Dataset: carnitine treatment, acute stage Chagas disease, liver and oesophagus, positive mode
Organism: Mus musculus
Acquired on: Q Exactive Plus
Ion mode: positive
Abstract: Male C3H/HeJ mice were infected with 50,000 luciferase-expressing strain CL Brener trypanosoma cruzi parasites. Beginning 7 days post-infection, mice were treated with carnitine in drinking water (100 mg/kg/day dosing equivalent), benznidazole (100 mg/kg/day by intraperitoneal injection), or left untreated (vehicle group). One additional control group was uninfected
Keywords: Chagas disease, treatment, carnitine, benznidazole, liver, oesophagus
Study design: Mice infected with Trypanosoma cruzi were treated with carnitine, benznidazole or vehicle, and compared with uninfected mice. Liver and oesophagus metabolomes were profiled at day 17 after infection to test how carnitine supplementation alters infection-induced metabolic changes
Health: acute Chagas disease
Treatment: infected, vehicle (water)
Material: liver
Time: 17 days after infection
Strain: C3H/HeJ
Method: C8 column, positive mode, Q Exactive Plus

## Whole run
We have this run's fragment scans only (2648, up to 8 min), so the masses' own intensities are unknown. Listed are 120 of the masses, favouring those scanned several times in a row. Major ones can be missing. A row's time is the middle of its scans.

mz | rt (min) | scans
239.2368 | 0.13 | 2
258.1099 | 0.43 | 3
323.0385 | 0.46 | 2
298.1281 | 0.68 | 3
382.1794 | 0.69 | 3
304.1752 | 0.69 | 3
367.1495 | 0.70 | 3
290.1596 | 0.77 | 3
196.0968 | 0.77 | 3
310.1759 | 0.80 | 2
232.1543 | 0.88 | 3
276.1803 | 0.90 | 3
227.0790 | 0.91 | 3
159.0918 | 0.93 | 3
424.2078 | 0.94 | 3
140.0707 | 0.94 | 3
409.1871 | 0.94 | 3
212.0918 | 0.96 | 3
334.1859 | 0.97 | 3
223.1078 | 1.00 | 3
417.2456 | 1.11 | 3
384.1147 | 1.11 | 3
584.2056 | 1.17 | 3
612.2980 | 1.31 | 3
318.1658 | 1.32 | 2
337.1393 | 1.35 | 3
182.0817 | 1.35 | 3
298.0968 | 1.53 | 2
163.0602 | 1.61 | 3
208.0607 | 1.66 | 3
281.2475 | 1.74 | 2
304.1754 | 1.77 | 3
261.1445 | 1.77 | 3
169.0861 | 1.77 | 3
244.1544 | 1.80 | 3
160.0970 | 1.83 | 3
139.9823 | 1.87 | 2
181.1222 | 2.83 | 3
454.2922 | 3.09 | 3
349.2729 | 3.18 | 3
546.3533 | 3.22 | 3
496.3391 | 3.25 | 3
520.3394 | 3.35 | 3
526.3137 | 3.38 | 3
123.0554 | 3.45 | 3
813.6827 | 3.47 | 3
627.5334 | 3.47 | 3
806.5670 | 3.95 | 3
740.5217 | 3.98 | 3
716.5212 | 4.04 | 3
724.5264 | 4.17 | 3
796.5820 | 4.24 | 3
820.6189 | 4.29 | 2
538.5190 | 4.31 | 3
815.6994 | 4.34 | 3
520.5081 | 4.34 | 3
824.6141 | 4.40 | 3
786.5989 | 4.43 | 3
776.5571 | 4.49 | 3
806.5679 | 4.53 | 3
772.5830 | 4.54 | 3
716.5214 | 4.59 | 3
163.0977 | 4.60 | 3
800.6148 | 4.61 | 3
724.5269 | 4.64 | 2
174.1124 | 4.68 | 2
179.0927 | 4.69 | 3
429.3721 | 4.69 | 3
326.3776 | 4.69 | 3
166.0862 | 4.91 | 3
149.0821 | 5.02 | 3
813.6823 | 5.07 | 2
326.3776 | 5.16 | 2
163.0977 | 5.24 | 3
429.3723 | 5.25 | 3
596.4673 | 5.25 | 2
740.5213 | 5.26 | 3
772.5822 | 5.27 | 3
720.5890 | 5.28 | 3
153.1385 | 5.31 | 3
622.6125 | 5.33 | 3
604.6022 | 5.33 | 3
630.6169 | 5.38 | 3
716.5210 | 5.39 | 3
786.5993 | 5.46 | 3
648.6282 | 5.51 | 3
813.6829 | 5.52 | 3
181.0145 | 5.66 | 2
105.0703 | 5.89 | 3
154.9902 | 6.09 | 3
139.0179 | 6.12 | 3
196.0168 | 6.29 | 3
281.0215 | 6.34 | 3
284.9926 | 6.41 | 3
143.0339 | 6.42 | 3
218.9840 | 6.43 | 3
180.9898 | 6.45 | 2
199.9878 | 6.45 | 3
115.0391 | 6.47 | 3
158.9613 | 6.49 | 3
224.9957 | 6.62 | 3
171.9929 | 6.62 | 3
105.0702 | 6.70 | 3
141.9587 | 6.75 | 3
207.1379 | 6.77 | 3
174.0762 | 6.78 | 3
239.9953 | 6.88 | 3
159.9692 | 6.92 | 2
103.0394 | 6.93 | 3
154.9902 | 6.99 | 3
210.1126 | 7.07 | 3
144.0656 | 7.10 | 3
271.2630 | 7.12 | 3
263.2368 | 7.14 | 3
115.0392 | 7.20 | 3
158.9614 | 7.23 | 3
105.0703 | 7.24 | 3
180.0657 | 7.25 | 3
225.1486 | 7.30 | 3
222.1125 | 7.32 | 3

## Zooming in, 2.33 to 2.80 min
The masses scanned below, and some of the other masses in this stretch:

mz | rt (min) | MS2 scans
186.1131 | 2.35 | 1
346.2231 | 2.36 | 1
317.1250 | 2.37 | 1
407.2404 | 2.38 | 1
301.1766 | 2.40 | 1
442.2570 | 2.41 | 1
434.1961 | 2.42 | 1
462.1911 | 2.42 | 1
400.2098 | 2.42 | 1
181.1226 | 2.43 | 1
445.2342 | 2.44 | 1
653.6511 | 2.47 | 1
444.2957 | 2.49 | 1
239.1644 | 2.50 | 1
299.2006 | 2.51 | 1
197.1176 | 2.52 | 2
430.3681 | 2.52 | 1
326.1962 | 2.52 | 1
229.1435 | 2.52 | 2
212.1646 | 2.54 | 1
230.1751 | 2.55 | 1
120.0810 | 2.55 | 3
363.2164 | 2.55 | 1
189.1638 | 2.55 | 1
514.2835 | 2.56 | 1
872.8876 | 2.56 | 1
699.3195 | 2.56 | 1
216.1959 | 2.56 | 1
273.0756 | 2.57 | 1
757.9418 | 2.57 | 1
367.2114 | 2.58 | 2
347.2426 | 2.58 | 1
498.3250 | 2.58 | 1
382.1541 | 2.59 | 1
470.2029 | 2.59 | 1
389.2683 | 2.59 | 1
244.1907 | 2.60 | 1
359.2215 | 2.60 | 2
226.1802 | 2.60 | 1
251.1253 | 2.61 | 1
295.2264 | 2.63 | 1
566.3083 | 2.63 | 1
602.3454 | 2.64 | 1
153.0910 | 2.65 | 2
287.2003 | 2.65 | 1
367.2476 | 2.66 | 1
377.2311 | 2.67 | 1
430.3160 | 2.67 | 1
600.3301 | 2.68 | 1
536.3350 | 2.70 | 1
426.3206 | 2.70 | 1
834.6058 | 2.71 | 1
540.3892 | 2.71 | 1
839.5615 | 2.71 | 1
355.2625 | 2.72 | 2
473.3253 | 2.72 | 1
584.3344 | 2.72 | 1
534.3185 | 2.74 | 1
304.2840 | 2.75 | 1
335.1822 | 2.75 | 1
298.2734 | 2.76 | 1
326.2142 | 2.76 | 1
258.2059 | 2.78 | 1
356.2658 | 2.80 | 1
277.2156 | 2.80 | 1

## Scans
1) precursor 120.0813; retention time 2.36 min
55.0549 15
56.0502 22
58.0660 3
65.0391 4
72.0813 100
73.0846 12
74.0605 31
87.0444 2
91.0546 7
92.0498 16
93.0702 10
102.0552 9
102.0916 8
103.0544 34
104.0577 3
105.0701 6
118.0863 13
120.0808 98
Composition C8H10N+; not identified further.

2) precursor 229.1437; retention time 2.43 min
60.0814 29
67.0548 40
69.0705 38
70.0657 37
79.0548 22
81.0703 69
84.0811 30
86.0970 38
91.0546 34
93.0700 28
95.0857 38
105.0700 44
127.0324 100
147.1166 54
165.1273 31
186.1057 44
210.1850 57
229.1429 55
Precursor loses CH2O2 + H2O to 165.1273. By mass alone: 95.0857 C7H11+, 93.0700 C7H9+, 86.0970 C5H12N+, 84.0811 C5H10N+, 81.0703 C6H9+, 79.0548 C6H7+, 70.0657 C4H8N+, 69.0705 C5H9+, 67.0548 C5H7+, 60.0814 C3H10N+. Commonly read as 86.0970 (leucine or isoleucine immonium), 84.0811 (lysine or pipecolate immonium), 70.0657 (proline immonium), though other structures fit.

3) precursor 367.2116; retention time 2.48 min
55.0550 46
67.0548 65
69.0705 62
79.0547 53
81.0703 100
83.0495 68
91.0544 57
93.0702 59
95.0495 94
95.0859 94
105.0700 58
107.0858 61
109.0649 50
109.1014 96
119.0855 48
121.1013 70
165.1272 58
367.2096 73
By mass alone: 121.1013 C9H13+, 119.0855 C9H11+, 109.1014 C8H13+, 109.0649 C7H9O+, 107.0858 C8H11+, 105.0700 C8H9+, 95.0859 C7H11+, 95.0495 C6H7O+, 93.0702 C7H9+, 91.0544 C7H7+, 83.0495 C5H7O+, 81.0703 C6H9+, 79.0547 C6H7+, 69.0705 C5H9+, 67.0548 C5H7+, 55.0550 C4H7+. Commonly read as 91.0544 (benzyl or tropylium), though other structures fit.

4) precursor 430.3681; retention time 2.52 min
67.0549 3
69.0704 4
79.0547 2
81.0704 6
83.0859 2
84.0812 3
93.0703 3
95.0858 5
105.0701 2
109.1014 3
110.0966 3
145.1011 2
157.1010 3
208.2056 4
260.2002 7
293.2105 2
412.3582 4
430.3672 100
Precursor loses H2O to 412.3582. By mass alone: 157.1010 C12H13+, 145.1011 C11H13+, 110.0966 C7H12N+, 109.1014 C8H13+, 105.0701 C8H9+, 95.0858 C7H11+, 93.0703 C7H9+, 84.0812 C5H10N+, 83.0859 C6H11+, 81.0704 C6H9+, 79.0547 C6H7+, 69.0704 C5H9+, 67.0549 C5H7+. Commonly read as 84.0812 (lysine or pipecolate immonium), though other structures fit.

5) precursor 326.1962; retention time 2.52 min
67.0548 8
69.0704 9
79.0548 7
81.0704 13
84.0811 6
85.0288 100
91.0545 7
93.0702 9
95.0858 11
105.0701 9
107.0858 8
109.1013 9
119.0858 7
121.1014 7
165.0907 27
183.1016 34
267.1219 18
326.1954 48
acylcarnitine; CAR 10:3;O; C17H27NO5; [M+H]+.
Peak assignments: 326.1954: C17H28NO5+ precursor; 183.1016: C10H15O3+; 165.0907: C10H13O2+; 121.1014: C9H13+; 119.0858: C9H11+; 109.1013: C8H13+; 107.0858: C8H11+; 105.0701: C8H9+; 95.0858: C7H11+; 93.0702: C7H9+; 91.0545: C7H7+; 85.0288: C4H5O2+; 84.0811: C5H10N+; 81.0704: C6H9+; 79.0548: C6H7+; 69.0704: C5H9+; 67.0548: C5H7+

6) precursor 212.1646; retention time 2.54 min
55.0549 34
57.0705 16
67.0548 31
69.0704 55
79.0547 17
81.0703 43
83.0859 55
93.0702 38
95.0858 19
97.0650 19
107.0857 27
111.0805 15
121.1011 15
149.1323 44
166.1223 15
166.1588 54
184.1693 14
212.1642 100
Level 3: related to the [M+H-H2O]+ ion of Dodecanedioic acid, O=C(O)CCCCCCCCCCC(=O)O, with +HN -O (-0.9840 Da). That gives C12H22NO2+. Reads as O replaced by NH (such as acid to amide). The formula is firmer than the structure.
Peak assignments: 212.1642: C12H22NO2+ precursor; 166.1588: C11H20N+ (loss of CH2O2); 149.1323: C11H17+ (loss of CH5NO2); 121.1011: C9H13+ (loss of C3H9NO2); 111.0805: C7H11O+; 107.0857: C8H11+; 97.0650: C6H9O+; 95.0858: C7H11+; 93.0702: C7H9+; 83.0859: C6H11+; 81.0703: C6H9+; 79.0547: C6H7+; 69.0704: C5H9+; 67.0548: C5H7+; 57.0705: C4H9+; 55.0549: C4H7+

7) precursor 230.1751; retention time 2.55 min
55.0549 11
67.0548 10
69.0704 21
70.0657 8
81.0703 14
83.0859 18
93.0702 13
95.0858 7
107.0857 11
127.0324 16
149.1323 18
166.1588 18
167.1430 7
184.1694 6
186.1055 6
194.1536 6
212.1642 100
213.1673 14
Likely formula C12H23NO3 ([M+H]+, ion C12H24NO3+). Estimated probability 0.93. Class: Fatty Acyls.
Peak assignments: 212.1642: C12H22NO2+ (loss of H2O); 194.1536: C12H20NO+ (loss of 2 H2O); 184.1694: C11H22NO+ (loss of CH2O2); 167.1430: C11H19O+ (loss of CH5NO2); 166.1588: C11H20N+ (loss of CH2O2 + H2O); 149.1323: C11H17+; 107.0857: C8H11+; 95.0858: C7H11+; 93.0702: C7H9+; 83.0859: C6H11+; 81.0703: C6H9+; 70.0657: C4H8N+; 69.0704: C5H9+; 67.0548: C5H7+; 55.0549: C4H7+
Structure candidates for C12H23NO3 [M+H]+, most likely first: 12-amino-12-oxododecanoic acid, NC(=O)CCCCCCCCCCC(=O)O (in silico), p=21%; none of these, p=79%

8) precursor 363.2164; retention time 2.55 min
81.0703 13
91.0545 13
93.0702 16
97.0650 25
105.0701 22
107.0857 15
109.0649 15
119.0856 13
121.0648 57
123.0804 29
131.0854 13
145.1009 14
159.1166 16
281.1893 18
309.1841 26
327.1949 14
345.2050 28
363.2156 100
Likely formula C21H30O5 ([M+H]+, ion C21H31O5+). Estimated probability 0.99. Class: Steroids and steroid derivatives.
Peak assignments: 363.2156: C21H31O5+ precursor; 327.1949: C21H27O3+ (loss of 2 H2O); 281.1893: C20H25O+; 159.1166: C12H15+; 145.1009: C11H13+; 131.0854: C10H11+; 123.0804: C8H11O+; 121.0648: C8H9O+; 119.0856: C9H11+; 109.0649: C7H9O+; 107.0857: C8H11+; 105.0701: C8H9+; 97.0650: C6H9O+; 93.0702: C7H9+; 91.0545: C7H7+; 81.0703: C6H9+
Structure candidates for C21H30O5 [M+H]+, most likely first: Hydrocortisone, CC12CCC(=O)C=C1CCC1C2C(O)CC2(C)C1CCC2(O)C(=O)CO, p=13%; 6-Hydroxycorticosterone, CC12CCC(=O)C=C1C(O)CC1C2C(O)CC2(C)C(C(=O)CO)CCC12, p=7%; CC12CCC(=O)C=C1CCC1C2C(O)CC2(C=O)C(C(O)CO)CCC12, p=6%; CC12CCC(=O)C=C1CCC1C2C(O)CC2(C)C(C(=O)C(O)O)CCC12, p=5%; none of these, p=69%

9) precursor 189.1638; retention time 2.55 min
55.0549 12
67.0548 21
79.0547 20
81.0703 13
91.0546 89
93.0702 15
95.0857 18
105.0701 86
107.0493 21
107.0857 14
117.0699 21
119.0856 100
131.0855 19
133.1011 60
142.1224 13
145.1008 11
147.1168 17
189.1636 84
Composition C14H21+; not identified further. Estimated probability 1.00.
Peak assignments: 189.1636: C14H21+ precursor; 147.1168: C11H15+ (loss of C3H6); 145.1008: C11H13+ (loss of C3H8); 133.1011: C10H13+ (loss of C4H8); 131.0855: C10H11+ (loss of C4H10); 119.0856: C9H11+ (loss of C5H10); 117.0699: C9H9+ (loss of C5H12); 107.0857: C8H11+ (loss of C6H10); 105.0701: C8H9+ (loss of C6H12); 95.0857: C7H11+ (loss of C7H10); 93.0702: C7H9+ (loss of C7H12); 91.0546: C7H7+ (loss of C7H14); 81.0703: C6H9+; 79.0547: C6H7+; 67.0548: C5H7+; 55.0549: C4H7+

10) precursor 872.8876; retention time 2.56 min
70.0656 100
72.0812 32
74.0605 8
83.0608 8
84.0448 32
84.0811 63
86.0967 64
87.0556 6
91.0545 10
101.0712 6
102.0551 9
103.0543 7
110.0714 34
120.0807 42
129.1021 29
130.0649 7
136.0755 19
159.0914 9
By mass alone: 159.0914 C10H11N2+, 130.0649 C9H8N+, 120.0807 C8H10N+, 110.0714 C5H8N3+, 103.0543 C8H7+, 102.0551 C4H8NO2+, 101.0712 C4H9N2O+, 91.0545 C7H7+, 87.0556 C3H7N2O+, 86.0967 C5H12N+, 84.0811 C5H10N+, 84.0448 C4H6NO+, 83.0608 C4H7N2+, 74.0605 C3H8NO+, 72.0812 C4H10N+, 70.0656 C4H8N+. Commonly read as 120.0807 (phenylalanine immonium), 110.0714 (histidine immonium), 86.0967 (leucine or isoleucine immonium), though other structures fit.

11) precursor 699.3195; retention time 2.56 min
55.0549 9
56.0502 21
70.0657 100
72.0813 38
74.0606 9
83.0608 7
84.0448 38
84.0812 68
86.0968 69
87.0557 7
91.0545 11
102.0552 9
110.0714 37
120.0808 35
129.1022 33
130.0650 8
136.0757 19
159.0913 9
By mass alone: 159.0913 C10H11N2+, 130.0650 C9H8N+, 120.0808 C8H10N+, 110.0714 C5H8N3+, 102.0552 C4H8NO2+, 91.0545 C7H7+, 87.0557 C3H7N2O+, 86.0968 C5H12N+, 84.0812 C5H10N+, 84.0448 C4H6NO+, 83.0608 C4H7N2+, 74.0606 C3H8NO+, 72.0813 C4H10N+, 70.0657 C4H8N+, 56.0502 C3H6N+, 55.0549 C4H7+. Commonly read as 120.0808 (phenylalanine immonium), 110.0714 (histidine immonium), 86.0968 (leucine or isoleucine immonium), though other structures fit.

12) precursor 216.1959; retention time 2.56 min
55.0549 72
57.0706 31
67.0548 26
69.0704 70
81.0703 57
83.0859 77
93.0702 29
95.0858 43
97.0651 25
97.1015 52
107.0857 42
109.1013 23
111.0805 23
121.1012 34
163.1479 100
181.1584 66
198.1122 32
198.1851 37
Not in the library, but it fragments like 12-Hydroxy lauric acid (O=C(O)CCCCCCCCCCCO) offset by -0.9840 = +HN -O. Formula C12H25NO2, [M+H]+. Reads as O replaced by NH (such as acid to amide). The link is tentative.
Peak assignments: 198.1851: C12H24NO+ (loss of H2O); 181.1584: C12H21O+ (loss of H2O + NH3); 163.1479: C12H19+ (loss of 2 H2O + NH3); 121.1012: C9H13+; 111.0805: C7H11O+; 109.1013: C8H13+; 107.0857: C8H11+; 97.1015: C7H13+; 97.0651: C6H9O+; 95.0858: C7H11+; 93.0702: C7H9+; 83.0859: C6H11+; 81.0703: C6H9+; 69.0704: C5H9+; 67.0548: C5H7+; 57.0706: C4H9+; 55.0549: C4H7+

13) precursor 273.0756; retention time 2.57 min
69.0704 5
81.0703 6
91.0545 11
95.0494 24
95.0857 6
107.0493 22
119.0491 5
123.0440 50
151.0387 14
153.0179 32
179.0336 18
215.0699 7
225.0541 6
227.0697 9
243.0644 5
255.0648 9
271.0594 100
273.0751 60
Likely formula C15H12O5 ([M+H]+, ion C15H13O5+). Estimated probability 0.98. Class: Isoflavonoids.
Peak assignments: 273.0751: C15H13O5+ precursor; 255.0648: C15H11O4+ (loss of H2O); 227.0697: C14H11O3+ (loss of CH2O2); 225.0541: C14H9O3+ (loss of CH4O2); 215.0699: C13H11O3+ (loss of C2H2O2); 179.0336: C9H7O4+ (loss of C6H6O); 153.0179: C7H5O4+; 151.0387: C8H7O3+; 123.0440: C7H7O2+; 119.0491: C8H7O+; 107.0493: C7H7O+; 95.0494: C6H7O+; 91.0545: C7H7+
Structure candidates for C15H12O5 [M+H]+, most likely first: BIDD:ER0071, O=C1c2c(O)cc(O)cc2OCC1c1ccc(O)cc1, p=13%; 6-Hydroxydihydrodaidzein, O=C1c2cc(O)c(O)cc2OCC1c1ccc(O)cc1, p=10%; 8-Hydroxydihydrodaidzein, O=C1c2ccc(O)c(O)c2OCC1c1ccc(O)cc1, p=4%; O=C1c2ccc(O)c(O)c2OC1Cc1ccc(O)cc1, p=4%; none of these, p=69%

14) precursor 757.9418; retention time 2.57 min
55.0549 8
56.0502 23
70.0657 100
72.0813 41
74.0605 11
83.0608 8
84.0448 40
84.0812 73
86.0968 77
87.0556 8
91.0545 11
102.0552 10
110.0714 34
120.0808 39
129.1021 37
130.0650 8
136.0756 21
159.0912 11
By mass alone: 130.0650 C9H8N+, 120.0808 C8H10N+, 110.0714 C5H8N3+, 102.0552 C4H8NO2+, 91.0545 C7H7+, 87.0556 C3H7N2O+, 86.0968 C5H12N+, 84.0812 C5H10N+, 84.0448 C4H6NO+, 83.0608 C4H7N2+, 74.0605 C3H8NO+, 72.0813 C4H10N+, 70.0657 C4H8N+, 56.0502 C3H6N+, 55.0549 C4H7+. Commonly read as 120.0808 (phenylalanine immonium), 110.0714 (histidine immonium), 86.0968 (leucine or isoleucine immonium), though other structures fit.

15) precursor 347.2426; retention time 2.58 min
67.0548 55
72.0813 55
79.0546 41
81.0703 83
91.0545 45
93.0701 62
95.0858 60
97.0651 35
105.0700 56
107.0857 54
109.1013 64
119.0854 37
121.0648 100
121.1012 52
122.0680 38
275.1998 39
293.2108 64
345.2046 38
Likely formula C18H34O6 ([M+H]+, ion C18H35O6+). Estimated probability 0.96.
Peak assignments: 293.2108: C18H29O3+ (loss of 3 H2O); 121.1012: C9H13+; 121.0648: C8H9O+; 119.0854: C9H11+; 109.1013: C8H13+; 107.0857: C8H11+; 105.0700: C8H9+; 97.0651: C6H9O+; 95.0858: C7H11+; 93.0701: C7H9+; 91.0545: C7H7+; 81.0703: C6H9+; 79.0546: C6H7+; 67.0548: C5H7+

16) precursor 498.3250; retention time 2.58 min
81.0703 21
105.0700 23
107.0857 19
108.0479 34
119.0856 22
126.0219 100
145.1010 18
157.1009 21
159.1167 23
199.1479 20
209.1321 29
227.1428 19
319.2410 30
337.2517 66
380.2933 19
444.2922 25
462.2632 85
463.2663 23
[M+H]+ of C27H47NO5S, probably CC(CCC(=O)NCCS(C)=O)C1CCC2C3C(O)CC4CC(O)CCC4(C)C3CC(O)C12C. Estimated probability 0.71. Class: Steroids and steroid derivatives.
Peak assignments: 444.2922: C27H42NO2S+ (loss of 3 H2O); 380.2933: C23H40O4+•; 227.1428: C16H19O+; 209.1321: C16H17+; 199.1479: C15H19+; 159.1167: C12H15+; 157.1009: C12H13+; 145.1010: C11H13+; 126.0219: C2H8NO3S+; 119.0856: C9H11+; 108.0479: C3H10NOS+; 107.0857: C8H11+; 105.0700: C8H9+; 81.0703: C6H9+
Structure candidates for C27H47NO5S [M+H]+, most likely first: CC(CCC(=O)NCCS(C)=O)C1CCC2C3C(O)CC4CC(O)CCC4(C)C3CC(O)C12C, p=71%; none of these, p=29%

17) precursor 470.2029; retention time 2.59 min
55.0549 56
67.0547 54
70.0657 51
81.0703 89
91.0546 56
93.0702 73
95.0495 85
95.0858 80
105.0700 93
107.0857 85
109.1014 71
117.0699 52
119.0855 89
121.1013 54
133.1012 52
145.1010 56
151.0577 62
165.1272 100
By mass alone: 145.1010 C11H13+, 133.1012 C10H13+, 121.1013 C9H13+, 119.0855 C9H11+, 117.0699 C9H9+, 109.1014 C8H13+, 107.0857 C8H11+, 105.0700 C8H9+, 95.0858 C7H11+, 95.0495 C6H7O+, 93.0702 C7H9+, 91.0546 C7H7+, 81.0703 C6H9+, 70.0657 C4H8N+, 67.0547 C5H7+, 55.0549 C4H7+. Commonly read as 91.0546 (benzyl or tropylium), 70.0657 (proline immonium), though other structures fit. Ranked ion formulas (unconfirmed): C22H32NO10+ 0.28; C23H36NO5S2+ 0.10.

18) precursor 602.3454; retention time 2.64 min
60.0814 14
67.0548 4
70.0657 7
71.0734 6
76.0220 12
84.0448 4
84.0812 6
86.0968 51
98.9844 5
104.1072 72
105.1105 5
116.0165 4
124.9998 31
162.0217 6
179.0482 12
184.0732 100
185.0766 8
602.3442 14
Probably PC 22:4;O, C30H52NO9P, as [M+H]+. Estimated probability 0.73.
Peak assignments: 602.3442: C30H53NO9P+ precursor; 184.0732: C5H15NO4P+; 124.9998: C2H6O4P+; 104.1072: C5H14NO+; 98.9844: H4O4P+; 86.0968: C5H12N+; 84.0812: C5H10N+; 84.0448: C4H6NO+; 70.0657: C4H8N+; 67.0548: C5H7+; 60.0814: C3H10N+

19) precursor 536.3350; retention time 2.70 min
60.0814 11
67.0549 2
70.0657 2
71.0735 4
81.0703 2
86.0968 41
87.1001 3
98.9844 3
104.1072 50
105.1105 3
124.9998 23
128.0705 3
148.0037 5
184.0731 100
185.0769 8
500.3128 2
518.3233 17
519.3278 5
Likely formula C26H50NO8P ([M+H]+, ion C26H51NO8P+). Estimated probability 0.98. Class: Glycerophospholipids.
Peak assignments: 518.3233: C26H49NO7P+ (loss of H2O); 184.0731: C5H15NO4P+; 124.9998: C2H6O4P+; 104.1072: C5H14NO+; 86.0968: C5H12N+; 60.0814: C3H10N+

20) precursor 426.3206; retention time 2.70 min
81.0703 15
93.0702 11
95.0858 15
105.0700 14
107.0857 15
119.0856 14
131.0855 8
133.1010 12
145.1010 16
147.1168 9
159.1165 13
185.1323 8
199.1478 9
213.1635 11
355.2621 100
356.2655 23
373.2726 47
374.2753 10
Composition C24H44NO5+; not identified further.

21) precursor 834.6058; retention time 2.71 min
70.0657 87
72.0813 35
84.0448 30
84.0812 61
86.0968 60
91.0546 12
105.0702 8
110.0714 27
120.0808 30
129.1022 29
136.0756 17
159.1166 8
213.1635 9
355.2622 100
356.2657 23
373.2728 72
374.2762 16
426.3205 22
Ion formula probably C48H84NO10+. This ion alone may not settle the call. Estimated probability 0.90.
Peak assignments: 426.3205: C24H44NO5+; 373.2728: C24H37O3+; 213.1635: C16H21+; 159.1166: C12H15+; 136.0756: C8H10NO+; 120.0808: C8H10N+; 105.0702: C8H9+; 91.0546: C7H7+; 86.0968: C5H12N+; 84.0812: C5H10N+; 84.0448: C4H6NO+; 72.0813: C4H10N+; 70.0657: C4H8N+

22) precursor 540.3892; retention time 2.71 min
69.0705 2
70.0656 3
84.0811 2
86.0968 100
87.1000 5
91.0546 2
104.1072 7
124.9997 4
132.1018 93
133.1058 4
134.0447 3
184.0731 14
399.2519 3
Ranked ion formulas (unconfirmed): C30H54NO7+ 0.81. If C30H54NO7+: assigned product ions: 132.1018 C6H14NO2+, 104.1072 C5H14NO+, 86.0968 C5H12N+.

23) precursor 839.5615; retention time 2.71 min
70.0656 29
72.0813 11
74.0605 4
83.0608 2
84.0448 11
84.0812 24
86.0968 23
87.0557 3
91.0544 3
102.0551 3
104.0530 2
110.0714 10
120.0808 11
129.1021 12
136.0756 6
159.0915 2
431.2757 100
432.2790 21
By mass alone: 120.0808 C8H10N+, 110.0714 C5H8N3+, 86.0968 C5H12N+, 84.0812 C5H10N+, 84.0448 C4H6NO+, 72.0813 C4H10N+, 70.0656 C4H8N+. Commonly read as 86.0968 (leucine or isoleucine immonium), 84.0812 (lysine or pipecolate immonium), 70.0656 (proline immonium), though other structures fit.

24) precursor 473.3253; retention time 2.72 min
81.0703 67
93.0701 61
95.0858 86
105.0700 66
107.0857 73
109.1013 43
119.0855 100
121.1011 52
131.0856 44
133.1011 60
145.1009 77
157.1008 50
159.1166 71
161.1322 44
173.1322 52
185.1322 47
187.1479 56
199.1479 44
By mass alone: 173.1322 C13H17+, 161.1322 C12H17+, 159.1166 C12H15+, 157.1008 C12H13+, 145.1009 C11H13+, 133.1011 C10H13+, 131.0856 C10H11+, 121.1011 C9H13+, 119.0855 C9H11+, 109.1013 C8H13+, 107.0857 C8H11+, 105.0700 C8H9+, 95.0858 C7H11+, 93.0701 C7H9+, 81.0703 C6H9+.

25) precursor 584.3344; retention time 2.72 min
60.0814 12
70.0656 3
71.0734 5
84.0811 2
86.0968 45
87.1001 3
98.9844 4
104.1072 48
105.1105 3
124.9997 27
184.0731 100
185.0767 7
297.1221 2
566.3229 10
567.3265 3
Appears at about the same time as scan 18, and the two masses fit one molecule, C30H52NO9P, as [M+H]+ there and [M+H-H2O]+ here. Going by this scan only: Tentatively the lipid LPC 22:6;O (C30H50NO8P, [M+H]+). Estimated probability 0.59.
Peak assignments: 566.3229: C30H49NO7P+ (loss of H2O); 184.0731: C5H15NO4P+; 124.9997: C2H6O4P+; 104.1072: C5H14NO+; 86.0968: C5H12N+; 60.0814: C3H10N+

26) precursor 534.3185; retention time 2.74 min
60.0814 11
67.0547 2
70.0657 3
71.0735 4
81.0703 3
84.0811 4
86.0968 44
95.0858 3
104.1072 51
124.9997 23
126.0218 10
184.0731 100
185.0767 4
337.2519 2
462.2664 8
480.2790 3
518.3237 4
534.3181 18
Tentatively the lipid PC 18:2 (C26H48NO8P, [M+H]+). Estimated probability 0.70.
Peak assignments: 534.3181: C26H49NO8P+ precursor; 184.0731: C5H15NO4P+; 124.9997: C2H6O4P+; 104.1072: C5H14NO+; 86.0968: C5H12N+; 60.0814: C3H10N+

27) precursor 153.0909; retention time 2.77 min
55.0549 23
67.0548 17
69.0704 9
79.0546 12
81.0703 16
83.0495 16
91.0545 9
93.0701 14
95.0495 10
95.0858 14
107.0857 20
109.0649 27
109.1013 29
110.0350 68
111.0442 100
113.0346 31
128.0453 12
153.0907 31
Likely formula C9H12O2 ([M+H]+, ion C9H13O2+). Estimated probability 0.71.
Peak assignments: 153.0907: C9H13O2+ precursor; 111.0442: C6H7O2+ (loss of C3H6); 109.1013: C8H13+ (loss of CO2); 109.0649: C7H9O+ (loss of C2H4O); 107.0857: C8H11+ (loss of CH2O2); 95.0858: C7H11+ (loss of C2H2O2); 95.0495: C6H7O+ (loss of C3H6O); 93.0701: C7H9+ (loss of C2H4O2); 91.0545: C7H7+ (loss of C2H6O2); 83.0495: C5H7O+ (loss of C4H6O); 81.0703: C6H9+ (loss of C3H4O2); 79.0546: C6H7+ (loss of C3H6O2); 69.0704: C5H9+ (loss of C4H4O2); 67.0548: C5H7+ (loss of C4H6O2); 55.0549: C4H7+ (loss of C5H6O2)

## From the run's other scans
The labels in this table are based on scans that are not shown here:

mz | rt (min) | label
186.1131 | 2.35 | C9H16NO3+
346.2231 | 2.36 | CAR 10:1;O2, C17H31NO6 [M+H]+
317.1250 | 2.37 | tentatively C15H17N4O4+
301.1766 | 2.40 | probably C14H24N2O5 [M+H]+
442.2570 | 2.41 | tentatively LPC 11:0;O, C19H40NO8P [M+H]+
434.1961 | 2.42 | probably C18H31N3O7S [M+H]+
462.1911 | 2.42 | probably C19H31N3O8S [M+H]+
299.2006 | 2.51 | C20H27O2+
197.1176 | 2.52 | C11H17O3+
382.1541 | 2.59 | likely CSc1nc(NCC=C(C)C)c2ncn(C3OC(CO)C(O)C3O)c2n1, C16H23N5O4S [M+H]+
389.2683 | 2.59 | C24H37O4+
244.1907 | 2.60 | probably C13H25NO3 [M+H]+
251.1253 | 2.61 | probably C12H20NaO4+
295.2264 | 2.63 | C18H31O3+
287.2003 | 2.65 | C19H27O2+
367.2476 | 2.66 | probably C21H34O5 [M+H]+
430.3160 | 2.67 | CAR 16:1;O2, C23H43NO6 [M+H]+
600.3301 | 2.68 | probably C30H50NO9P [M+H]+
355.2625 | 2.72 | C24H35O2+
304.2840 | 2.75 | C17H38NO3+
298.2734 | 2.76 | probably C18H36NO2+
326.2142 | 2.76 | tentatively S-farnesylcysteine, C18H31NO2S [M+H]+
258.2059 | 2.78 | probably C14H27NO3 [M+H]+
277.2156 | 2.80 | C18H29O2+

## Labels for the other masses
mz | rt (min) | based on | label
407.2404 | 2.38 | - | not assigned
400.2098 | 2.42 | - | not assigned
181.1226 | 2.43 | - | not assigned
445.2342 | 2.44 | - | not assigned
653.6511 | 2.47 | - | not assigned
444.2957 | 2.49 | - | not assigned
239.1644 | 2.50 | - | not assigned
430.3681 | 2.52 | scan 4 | not assigned
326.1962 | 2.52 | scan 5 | CAR 10:3;O, C17H27NO5 [M+H]+
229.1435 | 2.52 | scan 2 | not assigned
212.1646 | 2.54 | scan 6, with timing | probably [M+H-H2O]+ of the molecule that gives 230.1751 (C12H23NO3)
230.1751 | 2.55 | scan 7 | probably C12H23NO3 [M+H]+
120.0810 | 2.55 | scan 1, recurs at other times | probably C8H10N+ (perhaps background, or a peak's tail)
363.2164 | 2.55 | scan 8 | probably C21H30O5 [M+H]+
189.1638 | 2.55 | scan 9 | C14H21+
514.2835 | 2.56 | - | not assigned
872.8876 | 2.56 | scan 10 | not assigned
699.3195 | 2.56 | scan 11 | not assigned
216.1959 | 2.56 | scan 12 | probably C12H25NO2 [M+H]+
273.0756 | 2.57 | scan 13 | probably C15H12O5 [M+H]+
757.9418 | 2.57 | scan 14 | not assigned
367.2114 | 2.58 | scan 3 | not assigned
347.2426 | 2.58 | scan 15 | probably C18H34O6 [M+H]+
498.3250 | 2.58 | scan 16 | likely CC(CCC(=O)NCCS(C)=O)C1CCC2C3C(O)CC4CC(O)CCC4(C)C3CC(O)C12C, C27H47NO5S [M+H]+
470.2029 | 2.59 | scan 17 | not assigned
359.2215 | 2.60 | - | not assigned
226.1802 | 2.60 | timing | probably [M+H-H2O]+ of the molecule that gives 244.1907 (C13H25NO3)
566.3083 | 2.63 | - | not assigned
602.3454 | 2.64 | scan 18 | likely PC 22:4;O, C30H52NO9P [M+H]+
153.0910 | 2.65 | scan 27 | probably C9H12O2 [M+H]+
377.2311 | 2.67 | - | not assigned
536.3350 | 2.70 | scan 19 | probably C26H50NO8P [M+H]+
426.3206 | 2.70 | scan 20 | probably C24H44NO5+
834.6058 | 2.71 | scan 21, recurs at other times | tentatively C48H84NO10+ (perhaps background, or a peak's tail)
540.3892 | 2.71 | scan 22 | not assigned
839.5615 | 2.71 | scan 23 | not assigned
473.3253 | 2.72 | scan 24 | not assigned
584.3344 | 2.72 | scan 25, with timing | tentatively LPC 22:6;O, C30H50NO8P [M+H]+, though it may just be [M+H-H2O]+ of the molecule that gives 602.3454 (likely PC 22:4;O)
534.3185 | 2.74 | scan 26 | tentatively PC 18:2, C26H48NO8P [M+H]+
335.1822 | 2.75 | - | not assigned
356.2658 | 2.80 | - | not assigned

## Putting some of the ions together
- At 2.55 min, 2 masses probably come from one molecule, C12H23NO3: 230.1751 [M+H]+ and 212.1646 [M+H-H2O]+.
- At 2.60 min, 2 masses probably come from one molecule, C13H25NO3: 244.1907 [M+H]+ and 226.1802 [M+H-H2O]+.